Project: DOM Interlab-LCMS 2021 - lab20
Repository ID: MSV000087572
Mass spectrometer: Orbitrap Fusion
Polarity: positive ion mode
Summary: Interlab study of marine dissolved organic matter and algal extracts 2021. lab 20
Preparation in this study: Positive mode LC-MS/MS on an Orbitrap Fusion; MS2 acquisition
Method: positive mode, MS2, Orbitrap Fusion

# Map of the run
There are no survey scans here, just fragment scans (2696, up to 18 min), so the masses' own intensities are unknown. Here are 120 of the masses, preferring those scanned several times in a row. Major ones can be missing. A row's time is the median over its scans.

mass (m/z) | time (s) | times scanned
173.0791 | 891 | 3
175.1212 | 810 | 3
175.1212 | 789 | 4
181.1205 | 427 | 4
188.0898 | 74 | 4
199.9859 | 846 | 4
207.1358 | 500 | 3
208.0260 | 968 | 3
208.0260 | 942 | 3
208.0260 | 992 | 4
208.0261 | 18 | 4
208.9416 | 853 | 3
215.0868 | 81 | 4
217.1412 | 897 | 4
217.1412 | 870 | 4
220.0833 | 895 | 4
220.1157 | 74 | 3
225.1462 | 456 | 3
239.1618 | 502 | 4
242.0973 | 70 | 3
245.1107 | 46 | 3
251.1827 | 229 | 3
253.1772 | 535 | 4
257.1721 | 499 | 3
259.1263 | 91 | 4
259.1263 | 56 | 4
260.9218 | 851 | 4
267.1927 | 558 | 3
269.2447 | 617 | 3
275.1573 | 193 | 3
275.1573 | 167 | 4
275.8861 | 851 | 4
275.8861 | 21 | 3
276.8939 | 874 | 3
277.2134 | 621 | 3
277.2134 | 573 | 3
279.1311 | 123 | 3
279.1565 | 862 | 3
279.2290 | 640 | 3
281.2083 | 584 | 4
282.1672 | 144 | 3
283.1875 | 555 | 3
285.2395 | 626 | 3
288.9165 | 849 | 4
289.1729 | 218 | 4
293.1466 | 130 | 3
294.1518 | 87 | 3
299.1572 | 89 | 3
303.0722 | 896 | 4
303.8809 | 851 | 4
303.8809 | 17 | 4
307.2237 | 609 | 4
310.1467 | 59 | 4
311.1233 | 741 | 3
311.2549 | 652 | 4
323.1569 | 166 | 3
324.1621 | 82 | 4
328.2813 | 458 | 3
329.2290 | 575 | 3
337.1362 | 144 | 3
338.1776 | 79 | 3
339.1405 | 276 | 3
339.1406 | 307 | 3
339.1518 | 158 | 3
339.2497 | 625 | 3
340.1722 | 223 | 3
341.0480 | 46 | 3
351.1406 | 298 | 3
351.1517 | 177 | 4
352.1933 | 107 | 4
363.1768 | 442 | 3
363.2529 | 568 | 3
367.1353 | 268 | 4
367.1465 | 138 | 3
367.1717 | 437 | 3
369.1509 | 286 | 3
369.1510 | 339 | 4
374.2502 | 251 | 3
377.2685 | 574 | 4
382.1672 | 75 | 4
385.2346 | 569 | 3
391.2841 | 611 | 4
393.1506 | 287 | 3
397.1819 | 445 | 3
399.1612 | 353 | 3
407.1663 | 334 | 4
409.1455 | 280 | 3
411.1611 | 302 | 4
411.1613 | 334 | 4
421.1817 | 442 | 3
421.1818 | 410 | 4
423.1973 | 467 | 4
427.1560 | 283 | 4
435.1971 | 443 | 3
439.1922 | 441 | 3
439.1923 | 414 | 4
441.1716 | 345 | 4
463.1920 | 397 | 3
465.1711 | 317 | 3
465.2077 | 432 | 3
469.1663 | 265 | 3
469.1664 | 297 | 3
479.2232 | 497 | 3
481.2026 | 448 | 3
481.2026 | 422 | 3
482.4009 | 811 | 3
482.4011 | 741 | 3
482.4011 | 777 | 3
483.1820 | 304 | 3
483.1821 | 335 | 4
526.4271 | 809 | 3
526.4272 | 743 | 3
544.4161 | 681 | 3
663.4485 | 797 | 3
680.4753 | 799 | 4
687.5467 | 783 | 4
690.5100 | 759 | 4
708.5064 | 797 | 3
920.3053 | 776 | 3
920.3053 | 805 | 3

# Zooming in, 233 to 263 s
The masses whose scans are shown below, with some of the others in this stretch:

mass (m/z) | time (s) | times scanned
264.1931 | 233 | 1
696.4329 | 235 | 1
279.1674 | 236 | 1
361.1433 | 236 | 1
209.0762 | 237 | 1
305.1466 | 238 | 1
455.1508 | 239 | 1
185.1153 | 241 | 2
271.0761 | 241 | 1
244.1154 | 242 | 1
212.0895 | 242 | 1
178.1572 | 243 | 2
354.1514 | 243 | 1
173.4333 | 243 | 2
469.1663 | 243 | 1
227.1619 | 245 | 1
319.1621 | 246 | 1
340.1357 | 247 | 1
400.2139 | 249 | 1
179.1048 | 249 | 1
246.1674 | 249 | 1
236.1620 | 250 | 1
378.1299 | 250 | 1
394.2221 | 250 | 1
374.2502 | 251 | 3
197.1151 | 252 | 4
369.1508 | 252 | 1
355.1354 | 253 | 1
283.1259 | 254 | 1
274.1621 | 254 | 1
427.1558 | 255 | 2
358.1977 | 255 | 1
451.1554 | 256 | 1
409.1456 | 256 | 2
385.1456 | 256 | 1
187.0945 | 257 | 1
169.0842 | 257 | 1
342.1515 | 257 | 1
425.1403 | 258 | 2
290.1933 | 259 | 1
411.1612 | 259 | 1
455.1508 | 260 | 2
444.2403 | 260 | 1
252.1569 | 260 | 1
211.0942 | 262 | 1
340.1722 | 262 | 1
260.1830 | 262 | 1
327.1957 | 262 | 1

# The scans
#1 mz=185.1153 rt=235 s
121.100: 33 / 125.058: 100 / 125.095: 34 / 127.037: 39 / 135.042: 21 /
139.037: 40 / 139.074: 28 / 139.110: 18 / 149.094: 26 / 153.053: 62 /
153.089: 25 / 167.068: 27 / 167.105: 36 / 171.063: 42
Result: Ion C10H17O3+, likely [M+H]+ of C10H16O3; structure open. Confidence 0.78.
Peak assignments:
121.100: C9H13+ loss of CH2O2 + H2O
125.058: C7H9O2+ loss of C3H8O
125.095: C8H13O+ loss of C2H4O2
127.037: C6H7O3+ loss of C4H10
139.074: C8H11O2+ loss of C2H6O
139.110: C9H15O+ loss of CH2O2
149.094: C10H13O+ loss of 2 H2O
153.089: C9H13O2+ loss of CH4O
167.105: C10H15O2+ loss of H2O

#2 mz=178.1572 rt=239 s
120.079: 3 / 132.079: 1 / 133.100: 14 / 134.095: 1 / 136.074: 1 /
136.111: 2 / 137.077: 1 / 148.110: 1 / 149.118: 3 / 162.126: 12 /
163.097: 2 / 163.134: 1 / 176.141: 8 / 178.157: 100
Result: Ion C12H20N+, likely [M+H]+ of C12H19N; structure open. Confidence 0.97.
Peak assignments:
120.079: C8H10N+ loss of C4H10
133.100: C10H13+ loss of C2H7N
134.095: C9H12N+ loss of C3H8
136.111: C9H14N+ loss of C3H6
148.110: C10H14N+ loss of C2H6
149.118: C10H15N+•
162.126: C11H16N+ loss of CH4
178.157: precursor
Candidates for C12H19N [M+H]+, with the chance of each:
0.30 2,6-Diisopropylaniline, CC(C)c1cccc(C(C)C)c1N
0.70 other

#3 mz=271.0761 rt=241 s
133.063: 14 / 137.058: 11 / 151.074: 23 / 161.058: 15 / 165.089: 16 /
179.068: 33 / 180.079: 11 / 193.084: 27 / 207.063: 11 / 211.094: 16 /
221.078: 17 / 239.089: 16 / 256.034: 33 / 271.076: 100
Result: Likely calcium adduct ion: CaC10H19N2O2S+. Confidence 0.51.

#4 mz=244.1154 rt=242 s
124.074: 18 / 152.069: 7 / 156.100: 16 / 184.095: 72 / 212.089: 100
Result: Ion C11H18NO5+, likely [M+H]+ of C11H17NO5; structure open. Confidence 0.97.
Peak assignments:
124.074: C7H10NO+
152.069: C8H10NO2+ loss of C3H8O3
156.100: C8H14NO2+ loss of C3H4O3
184.095: C9H14NO3+ loss of C2H4O2
212.089: C10H14NO4+ loss of CH4O

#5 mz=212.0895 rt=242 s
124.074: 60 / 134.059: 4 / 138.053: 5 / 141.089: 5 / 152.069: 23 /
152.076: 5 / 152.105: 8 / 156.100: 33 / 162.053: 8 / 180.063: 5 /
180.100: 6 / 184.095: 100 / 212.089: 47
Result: Ion formula C10H14NO4+; adduct and structure open. Confidence 0.99.
Peak assignments:
124.074: C7H10NO+ loss of C3H4O3
134.059: C8H8NO+ loss of C2H6O3
138.053: C7H8NO2+ loss of C3H6O2
141.089: C8H13O2+ loss of C2HNO2
152.069: C8H10NO2+ loss of C2H4O2
156.100: C8H14NO2+ loss of C2O2
162.053: C9H8NO2+
180.063: C9H10NO3+ loss of CH4O
184.095: C9H14NO3+ loss of CO
212.089: precursor

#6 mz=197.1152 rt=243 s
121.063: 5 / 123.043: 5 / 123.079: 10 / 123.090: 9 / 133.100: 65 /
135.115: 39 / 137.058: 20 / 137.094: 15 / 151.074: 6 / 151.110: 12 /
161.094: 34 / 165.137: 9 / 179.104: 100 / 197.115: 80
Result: Tentatively Loliolide, CC1(C)CC(O)CC2(C)OC(=O)C=C12 (C11H16O3, [M+H]+). Confidence 0.58.
Peak assignments:
121.063: C8H9O+ loss of C3H8O2
123.043: C7H7O2+ loss of C4H10O
123.079: C8H11O+ loss of C3H6O2
133.100: C10H13+ loss of CH2O2 + H2O
135.115: C10H15+ loss of CH2O3
137.058: C8H9O2+ loss of C3H8O
137.094: C9H13O+ loss of C2H4O2
151.074: C9H11O2+ loss of C2H6O
151.110: C10H15O+ loss of CH2O2
161.094: C11H13O+ loss of 2 H2O
179.104: C11H15O2+ loss of H2O
197.115: precursor
Candidates for C11H16O3 [M+H]+, with the chance of each:
0.58 Loliolide, CC1(C)CC(O)CC2(C)OC(=O)C=C12
0.05 1-hydroxy-8-methyl-4-oxatricyclo[4.3.1.13,8]undecan-5-one, CC12CC3CC(O)(CC(C1)C(=O)O3)C2
0.03 4-hydroxy-4,8,8-trimethyl-9-oxabicyclo[4.2.1]non-1-en-3-one, CC1(C)CC2CC(C)(O)C(=O)C=C1O2
0.34 other

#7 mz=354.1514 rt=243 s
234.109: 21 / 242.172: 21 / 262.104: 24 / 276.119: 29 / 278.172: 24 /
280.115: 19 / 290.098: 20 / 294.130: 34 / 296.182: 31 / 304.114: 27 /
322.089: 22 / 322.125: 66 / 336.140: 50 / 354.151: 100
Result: Ion C17H24NO7+, likely [M+H]+ of C17H23NO7; structure open. Confidence 0.91.
Peak assignments:
234.109: C13H16NO3+
262.104: C14H16NO4+ loss of C3H8O3
276.119: C15H18NO4+ loss of C2H6O3
280.115: C14H18NO5+ loss of C3H6O2
290.098: C15H16NO5+
294.130: C15H20NO5+ loss of C2H4O2
304.114: C16H18NO5+
322.125: C16H20NO6+ loss of CH4O
336.140: C17H22NO6+ loss of H2O
354.151: precursor

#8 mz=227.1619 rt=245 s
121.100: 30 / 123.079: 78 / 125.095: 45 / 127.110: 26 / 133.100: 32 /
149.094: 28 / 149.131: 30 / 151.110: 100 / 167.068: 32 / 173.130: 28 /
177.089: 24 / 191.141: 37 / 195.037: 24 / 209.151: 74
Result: Ion formula C13H23O3+; adduct and structure open. Confidence 1.00.
Peak assignments:
121.100: C9H13+
123.079: C8H11O+
125.095: C8H13O+
127.110: C8H15O+
133.100: C10H13+
149.094: C10H13O+
149.131: C11H17+ loss of C2H6O3
151.110: C10H15O+ loss of C3H8O2
173.130: C13H17+ loss of 3 H2O
191.141: C13H19O+ loss of 2 H2O
209.151: C13H21O2+ loss of H2O

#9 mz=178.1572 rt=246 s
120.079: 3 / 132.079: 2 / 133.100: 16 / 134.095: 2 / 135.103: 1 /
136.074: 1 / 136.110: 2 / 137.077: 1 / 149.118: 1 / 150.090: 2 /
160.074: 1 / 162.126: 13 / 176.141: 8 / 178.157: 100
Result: Ion C12H20N+, likely [M+H]+ of C12H19N; structure open. Confidence 0.97.
Peak assignments:
120.079: C8H10N+ loss of C4H10
133.100: C10H13+ loss of C2H7N
134.095: C9H12N+ loss of C3H8
136.110: C9H14N+ loss of C3H6
162.126: C11H16N+ loss of CH4
178.157: precursor
Candidates for C12H19N [M+H]+, with the chance of each:
0.30 2,6-Diisopropylaniline, CC(C)c1cccc(C(C)C)c1N
0.70 other

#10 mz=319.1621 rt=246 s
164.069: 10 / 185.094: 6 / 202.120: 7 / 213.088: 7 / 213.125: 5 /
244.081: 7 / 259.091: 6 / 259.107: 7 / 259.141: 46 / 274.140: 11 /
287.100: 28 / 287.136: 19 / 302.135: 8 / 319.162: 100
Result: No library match. No confident formula. Mass differences fit NH3 to 302.135, CH4O to 287.136, CH3NO to 274.140, C2H4O2 to 259.141.

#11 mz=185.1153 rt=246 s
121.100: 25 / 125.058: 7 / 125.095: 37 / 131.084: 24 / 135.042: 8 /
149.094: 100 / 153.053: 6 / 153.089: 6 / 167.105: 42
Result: Ion formula C10H17O3+; adduct and structure open. Confidence 1.00.
Peak assignments:
121.100: C9H13+ loss of CH2O2 + H2O
125.058: C7H9O2+ loss of C3H8O
125.095: C8H13O+ loss of C2H4O2
131.084: C10H11+ loss of 3 H2O
149.094: C10H13O+ loss of 2 H2O
153.089: C9H13O2+ loss of CH4O
167.105: C10H15O2+ loss of H2O

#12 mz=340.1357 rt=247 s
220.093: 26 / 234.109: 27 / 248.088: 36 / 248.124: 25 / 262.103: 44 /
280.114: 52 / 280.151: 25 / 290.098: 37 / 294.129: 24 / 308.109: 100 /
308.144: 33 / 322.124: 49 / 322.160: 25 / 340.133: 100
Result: Ion formula C16H22NO7+; adduct and structure open. Confidence 1.00.
Peak assignments:
220.093: C12H14NO3+
234.109: C13H16NO3+
248.088: C13H14NO4+ loss of C3H8O3
248.124: C14H18NO3+ loss of C2H4O4
262.103: C14H16NO4+ loss of C2H6O3
280.114: C14H18NO5+ loss of C2H4O2
294.129: C15H20NO5+ loss of CH2O2
308.109: C15H18NO6+ loss of CH4O
322.124: C16H20NO6+ loss of H2O
340.133: precursor

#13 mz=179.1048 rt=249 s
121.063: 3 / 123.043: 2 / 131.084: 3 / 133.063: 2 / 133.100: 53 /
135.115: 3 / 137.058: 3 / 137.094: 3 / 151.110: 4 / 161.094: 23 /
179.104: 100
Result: Ion formula C11H15O2+; adduct and structure open. Confidence 1.00.
Peak assignments:
121.063: C8H9O+ loss of C3H6O
123.043: C7H7O2+ loss of C4H8
131.084: C10H11+ loss of CH4O2
133.063: C9H9O+ loss of C2H6O
133.100: C10H13+ loss of CH2O2
135.115: C10H15+ loss of CO2
137.058: C8H9O2+ loss of C3H6
137.094: C9H13O+ loss of C2H2O
151.110: C10H15O+ loss of CO
161.094: C11H13O+ loss of H2O
179.104: precursor

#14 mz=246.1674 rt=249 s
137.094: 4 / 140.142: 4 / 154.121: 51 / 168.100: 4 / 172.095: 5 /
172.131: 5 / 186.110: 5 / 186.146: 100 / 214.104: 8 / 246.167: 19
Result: Ion formula C12H24NO4+; adduct and structure open. Confidence 1.00. Class: Carboxylic acids and derivatives.
Peak assignments:
137.094: C9H13O+
140.142: C9H18N+
154.121: C9H16NO+ loss of C3H8O3
168.100: C9H14NO2+
172.095: C8H14NO3+ loss of C4H10O
172.131: C9H18NO2+ loss of C3H6O2
186.110: C9H16NO3+ loss of C3H8O
186.146: C10H20NO2+ loss of C2H4O2
246.167: precursor

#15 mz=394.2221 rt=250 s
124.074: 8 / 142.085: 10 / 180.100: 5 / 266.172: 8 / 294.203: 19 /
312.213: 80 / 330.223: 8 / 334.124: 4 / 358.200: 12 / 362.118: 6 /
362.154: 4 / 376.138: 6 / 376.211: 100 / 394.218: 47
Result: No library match. Tentative formulas, best first: C18H36NO6S+ 0.89. Top candidate: [M+H]+ of C18H35NO6S. Under C18H36NO6S+: assigned ions: 376.211 C18H34NO5S+, 358.200 C18H32NO4S+, 330.223 C17H32NO5+, 312.213 C17H30NO4+, 294.203 C17H28NO3+, 266.172 C15H24NO3+, 180.100 C10H14NO2+, 142.085 C7H12NO2+, 124.074 C7H10NO+. Mass differences fit H2O to 376.211, 2 H2O to 358.200.

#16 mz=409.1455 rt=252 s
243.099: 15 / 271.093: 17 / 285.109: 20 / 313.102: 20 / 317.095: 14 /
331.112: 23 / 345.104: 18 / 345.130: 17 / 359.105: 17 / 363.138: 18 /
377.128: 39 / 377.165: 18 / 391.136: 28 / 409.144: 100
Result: Ion formula C20H25O9+; adduct and structure open. This scan alone may not settle the call.

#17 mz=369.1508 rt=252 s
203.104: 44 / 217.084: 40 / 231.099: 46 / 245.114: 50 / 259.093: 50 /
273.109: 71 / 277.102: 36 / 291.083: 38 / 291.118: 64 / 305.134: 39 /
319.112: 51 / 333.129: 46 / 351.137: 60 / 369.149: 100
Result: Ion C18H25O8+, likely [M+H]+ of C18H24O8; structure open. Confidence 0.90.
Peak assignments:
203.104: C13H15O2+
217.084: C13H13O3+
231.099: C14H15O3+
245.114: C15H17O3+
259.093: C15H15O4+
273.109: C16H17O4+
291.083: C15H15O6+
333.129: C18H21O6+ loss of 2 H2O
369.149: precursor

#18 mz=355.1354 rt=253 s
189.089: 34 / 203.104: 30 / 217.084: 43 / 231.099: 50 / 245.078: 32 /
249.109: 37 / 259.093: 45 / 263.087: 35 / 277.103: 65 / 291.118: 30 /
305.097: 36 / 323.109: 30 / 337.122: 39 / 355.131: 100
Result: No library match. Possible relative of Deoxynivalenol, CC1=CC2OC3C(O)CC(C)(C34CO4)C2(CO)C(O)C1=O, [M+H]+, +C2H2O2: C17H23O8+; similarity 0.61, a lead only. Tentative formulas, best first: C17H23O8+ 0.87. Top candidate: [M+H]+ of C17H22O8. Under C17H23O8+: peaks explained: 323.109 C16H19O7+, 277.103 C15H17O5+, 259.093 C15H15O4+, 249.109 C14H17O4+, 245.078 C14H13O4+, 231.099 C14H15O3+, 217.084 C13H13O3+, 203.104 C13H15O2+, 189.089 C12H13O2+. Mass differences fit CH4O to 323.109.

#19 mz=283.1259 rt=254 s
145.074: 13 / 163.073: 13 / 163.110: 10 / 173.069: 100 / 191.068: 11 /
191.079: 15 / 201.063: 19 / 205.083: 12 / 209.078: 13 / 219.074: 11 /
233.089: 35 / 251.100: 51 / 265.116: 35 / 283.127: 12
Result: Ion formula C13H19N2O5+; adduct and structure open. Confidence 1.00.
Peak assignments:
145.074: C9H9N2+
163.073: C10H11O2+
163.110: C11H15O+
173.069: C10H9N2O+
191.068: C11H11O3+ loss of C2H8N2O2
191.079: C10H11N2O2+ loss of C3H8O3
201.063: C11H9N2O2+
205.083: C12H13O3+ loss of CH6N2O2
209.078: C11H13O4+ loss of C2H6N2O
219.074: C11H11N2O3+
233.089: C12H13N2O3+
251.100: C12H15N2O4+ loss of CH4O
265.116: C13H17N2O4+ loss of H2O
283.127: precursor

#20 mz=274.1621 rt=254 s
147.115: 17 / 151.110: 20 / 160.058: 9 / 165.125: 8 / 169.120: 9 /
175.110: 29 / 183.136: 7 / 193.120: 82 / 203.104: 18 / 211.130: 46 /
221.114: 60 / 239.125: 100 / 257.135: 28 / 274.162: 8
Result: Ion formula C13H24NO5+; adduct and structure open. Confidence 1.00.
Peak assignments:
147.115: C11H15+
151.110: C10H15O+
160.058: C6H10NO4+
165.125: C11H17O+
169.120: C10H17O2+
175.110: C12H15O+
183.136: C11H19O2+ loss of C2H5NO3
193.120: C12H17O2+
203.104: C13H15O2+
211.130: C12H19O3+ loss of CH5NO2
221.114: C13H17O3+ loss of 2 H2O + NH3
239.125: C13H19O4+ loss of H2O + NH3
257.135: C13H21O5+ loss of NH3
274.162: precursor

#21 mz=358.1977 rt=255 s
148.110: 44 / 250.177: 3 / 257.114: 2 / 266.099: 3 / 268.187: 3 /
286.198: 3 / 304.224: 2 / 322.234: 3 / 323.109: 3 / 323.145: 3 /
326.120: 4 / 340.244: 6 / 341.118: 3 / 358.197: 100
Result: Best ion formula, uncertain: C21H28NO4+. Confidence 0.67.
Peak assignments:
148.110: C10H14N+
250.177: C15H24NO2+
257.114: C16H17O3+
358.197: precursor

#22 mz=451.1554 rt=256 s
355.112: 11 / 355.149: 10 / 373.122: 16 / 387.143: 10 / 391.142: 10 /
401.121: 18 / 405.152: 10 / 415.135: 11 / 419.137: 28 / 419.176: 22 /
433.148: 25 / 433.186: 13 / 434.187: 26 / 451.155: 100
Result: Best ion formula, uncertain: C22H27O10+. This ion alone may not settle the call.

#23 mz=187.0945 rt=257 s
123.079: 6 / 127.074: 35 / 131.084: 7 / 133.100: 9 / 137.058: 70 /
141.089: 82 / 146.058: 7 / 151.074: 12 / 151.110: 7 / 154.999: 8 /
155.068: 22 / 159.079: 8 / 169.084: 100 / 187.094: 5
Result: Ion C9H15O4+, likely [M+H]+ of C9H14O4; structure open. Confidence 0.96.
Peak assignments:
123.079: C8H11O+ loss of CH2O2 + H2O
127.074: C7H11O2+ loss of C2H4O2
137.058: C8H9O2+
141.089: C8H13O2+ loss of CH2O2
151.074: C9H11O2+ loss of 2 H2O
155.068: C8H11O3+ loss of CH4O
169.084: C9H13O3+ loss of H2O
187.094: precursor

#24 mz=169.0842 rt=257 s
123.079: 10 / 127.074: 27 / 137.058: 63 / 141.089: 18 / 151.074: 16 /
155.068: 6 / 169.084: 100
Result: Elutes with scan 23, and the two masses fit one molecule, C9H14O4, as [M+H]+ there and [M+H-H2O]+ here. The ion is then C9H13O3+.
Peak assignments:
123.079: C8H11O+ loss of CH2O2
127.074: C7H11O2+ loss of C2H2O
137.058: C8H9O2+ loss of CH4O
141.089: C8H13O2+ loss of CO
151.074: C9H11O2+ loss of H2O
155.068: C8H11O3+ loss of CH2
169.084: precursor

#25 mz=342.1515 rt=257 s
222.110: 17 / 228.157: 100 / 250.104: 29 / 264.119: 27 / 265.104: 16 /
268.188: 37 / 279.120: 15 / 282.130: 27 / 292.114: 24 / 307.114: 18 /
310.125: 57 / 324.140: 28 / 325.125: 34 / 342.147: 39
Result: Ion formula C16H24NO7+; adduct and structure open. Confidence 0.97.
Peak assignments:
222.110: C12H16NO3+
228.157: C12H22NO3+
250.104: C13H16NO4+ loss of C3H8O3
265.104: C14H17O5+ loss of C2H7NO2
279.120: C15H19O5+ loss of CH5NO2
282.130: C14H20NO5+ loss of C2H4O2
292.114: C15H18NO5+
307.114: C16H19O6+ loss of H2O + NH3
310.125: C15H20NO6+ loss of CH4O
324.140: C16H22NO6+ loss of H2O
325.125: C16H21O7+ loss of NH3
342.147: precursor

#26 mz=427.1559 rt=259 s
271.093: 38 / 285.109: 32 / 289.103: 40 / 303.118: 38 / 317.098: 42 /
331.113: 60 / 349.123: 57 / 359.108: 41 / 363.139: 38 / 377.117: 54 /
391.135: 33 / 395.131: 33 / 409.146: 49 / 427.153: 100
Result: Ion C20H27O10+, likely [M+H]+ of C20H26O10; structure open. Confidence 0.97.
Peak assignments:
285.109: C17H17O4+
289.103: C16H17O5+
303.118: C17H19O5+
317.098: C17H17O6+
331.113: C18H19O6+
349.123: C18H21O7+ loss of C2H6O3
359.108: C19H19O7+
363.139: C19H23O7+ loss of CH2O2 + H2O
391.135: C20H23O8+ loss of 2 H2O
409.146: C20H25O9+ loss of H2O
427.153: precursor

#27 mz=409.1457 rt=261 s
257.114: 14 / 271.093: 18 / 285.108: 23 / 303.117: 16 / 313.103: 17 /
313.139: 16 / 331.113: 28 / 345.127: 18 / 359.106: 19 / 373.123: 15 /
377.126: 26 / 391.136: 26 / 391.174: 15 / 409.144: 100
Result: Comes out with scan 26, and the two masses fit one molecule, C20H26O10, as [M+H]+ there and [M+H-H2O]+ here. So this ion is probably C20H25O9+.
Peak assignments:
257.114: C16H17O3+
271.093: C16H15O4+
285.108: C17H17O4+
313.103: C18H17O5+
313.139: C19H21O4+ loss of CH4O5
331.113: C18H19O6+ loss of C2H6O3
373.123: C20H21O7+ loss of 2 H2O
409.144: precursor

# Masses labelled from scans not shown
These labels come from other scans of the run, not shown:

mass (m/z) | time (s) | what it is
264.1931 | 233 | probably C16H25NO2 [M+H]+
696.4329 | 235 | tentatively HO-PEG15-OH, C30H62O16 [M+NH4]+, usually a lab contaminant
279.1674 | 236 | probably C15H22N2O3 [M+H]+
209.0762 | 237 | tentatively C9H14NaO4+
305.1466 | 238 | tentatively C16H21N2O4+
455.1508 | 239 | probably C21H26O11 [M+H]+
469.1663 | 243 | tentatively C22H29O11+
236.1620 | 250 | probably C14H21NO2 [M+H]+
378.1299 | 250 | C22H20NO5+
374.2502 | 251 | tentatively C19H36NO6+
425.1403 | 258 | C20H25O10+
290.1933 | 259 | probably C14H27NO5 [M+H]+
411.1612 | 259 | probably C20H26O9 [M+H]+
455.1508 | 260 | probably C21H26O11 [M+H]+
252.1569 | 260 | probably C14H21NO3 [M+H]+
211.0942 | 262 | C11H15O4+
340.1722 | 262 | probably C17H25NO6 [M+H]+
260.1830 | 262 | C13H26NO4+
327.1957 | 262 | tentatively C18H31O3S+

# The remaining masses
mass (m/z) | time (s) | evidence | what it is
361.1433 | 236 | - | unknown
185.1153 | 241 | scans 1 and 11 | probably C10H16O3 [M+H]+
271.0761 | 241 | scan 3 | probably a calcium adduct ion
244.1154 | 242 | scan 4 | probably C11H17NO5 [M+H]+
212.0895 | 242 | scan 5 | C10H14NO4+
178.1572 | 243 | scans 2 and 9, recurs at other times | probably C12H19N [M+H]+ (perhaps background, or a peak's tail)
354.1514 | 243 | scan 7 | probably C17H23NO7 [M+H]+
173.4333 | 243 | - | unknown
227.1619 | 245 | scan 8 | C13H23O3+
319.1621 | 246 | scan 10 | unknown
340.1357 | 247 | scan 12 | C16H22NO7+
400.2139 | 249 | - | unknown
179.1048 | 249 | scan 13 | C11H15O2+
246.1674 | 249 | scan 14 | C12H24NO4+
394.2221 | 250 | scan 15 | unknown
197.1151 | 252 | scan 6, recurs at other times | tentatively Loliolide, C11H16O3 [M+H]+ (perhaps background, or a peak's tail)
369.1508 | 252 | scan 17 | probably C18H24O8 [M+H]+
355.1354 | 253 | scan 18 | unknown
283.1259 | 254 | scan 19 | C13H19N2O5+
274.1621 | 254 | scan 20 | C13H24NO5+
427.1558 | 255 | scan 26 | probably C20H26O10 [M+H]+
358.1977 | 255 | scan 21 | tentatively C21H28NO4+
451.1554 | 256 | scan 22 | tentatively C22H27O10+
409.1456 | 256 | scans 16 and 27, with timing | probably [M+H-H2O]+ of the molecule that gives 427.1558 (C20H26O10)
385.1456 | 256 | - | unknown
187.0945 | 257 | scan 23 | probably C9H14O4 [M+H]+
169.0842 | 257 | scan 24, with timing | probably [M+H-H2O]+ of the molecule that gives 187.0945 (C9H14O4)
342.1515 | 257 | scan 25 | C16H24NO7+
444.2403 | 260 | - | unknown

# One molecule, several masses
- At 255 s, 2 masses probably come from one molecule, C20H26O10: 427.1558 [M+H]+ and 409.1456 [M+H-H2O]+.
- At 257 s, 2 masses probably come from one molecule, C9H14O4: 187.0945 [M+H]+ and 169.0842 [M+H-H2O]+.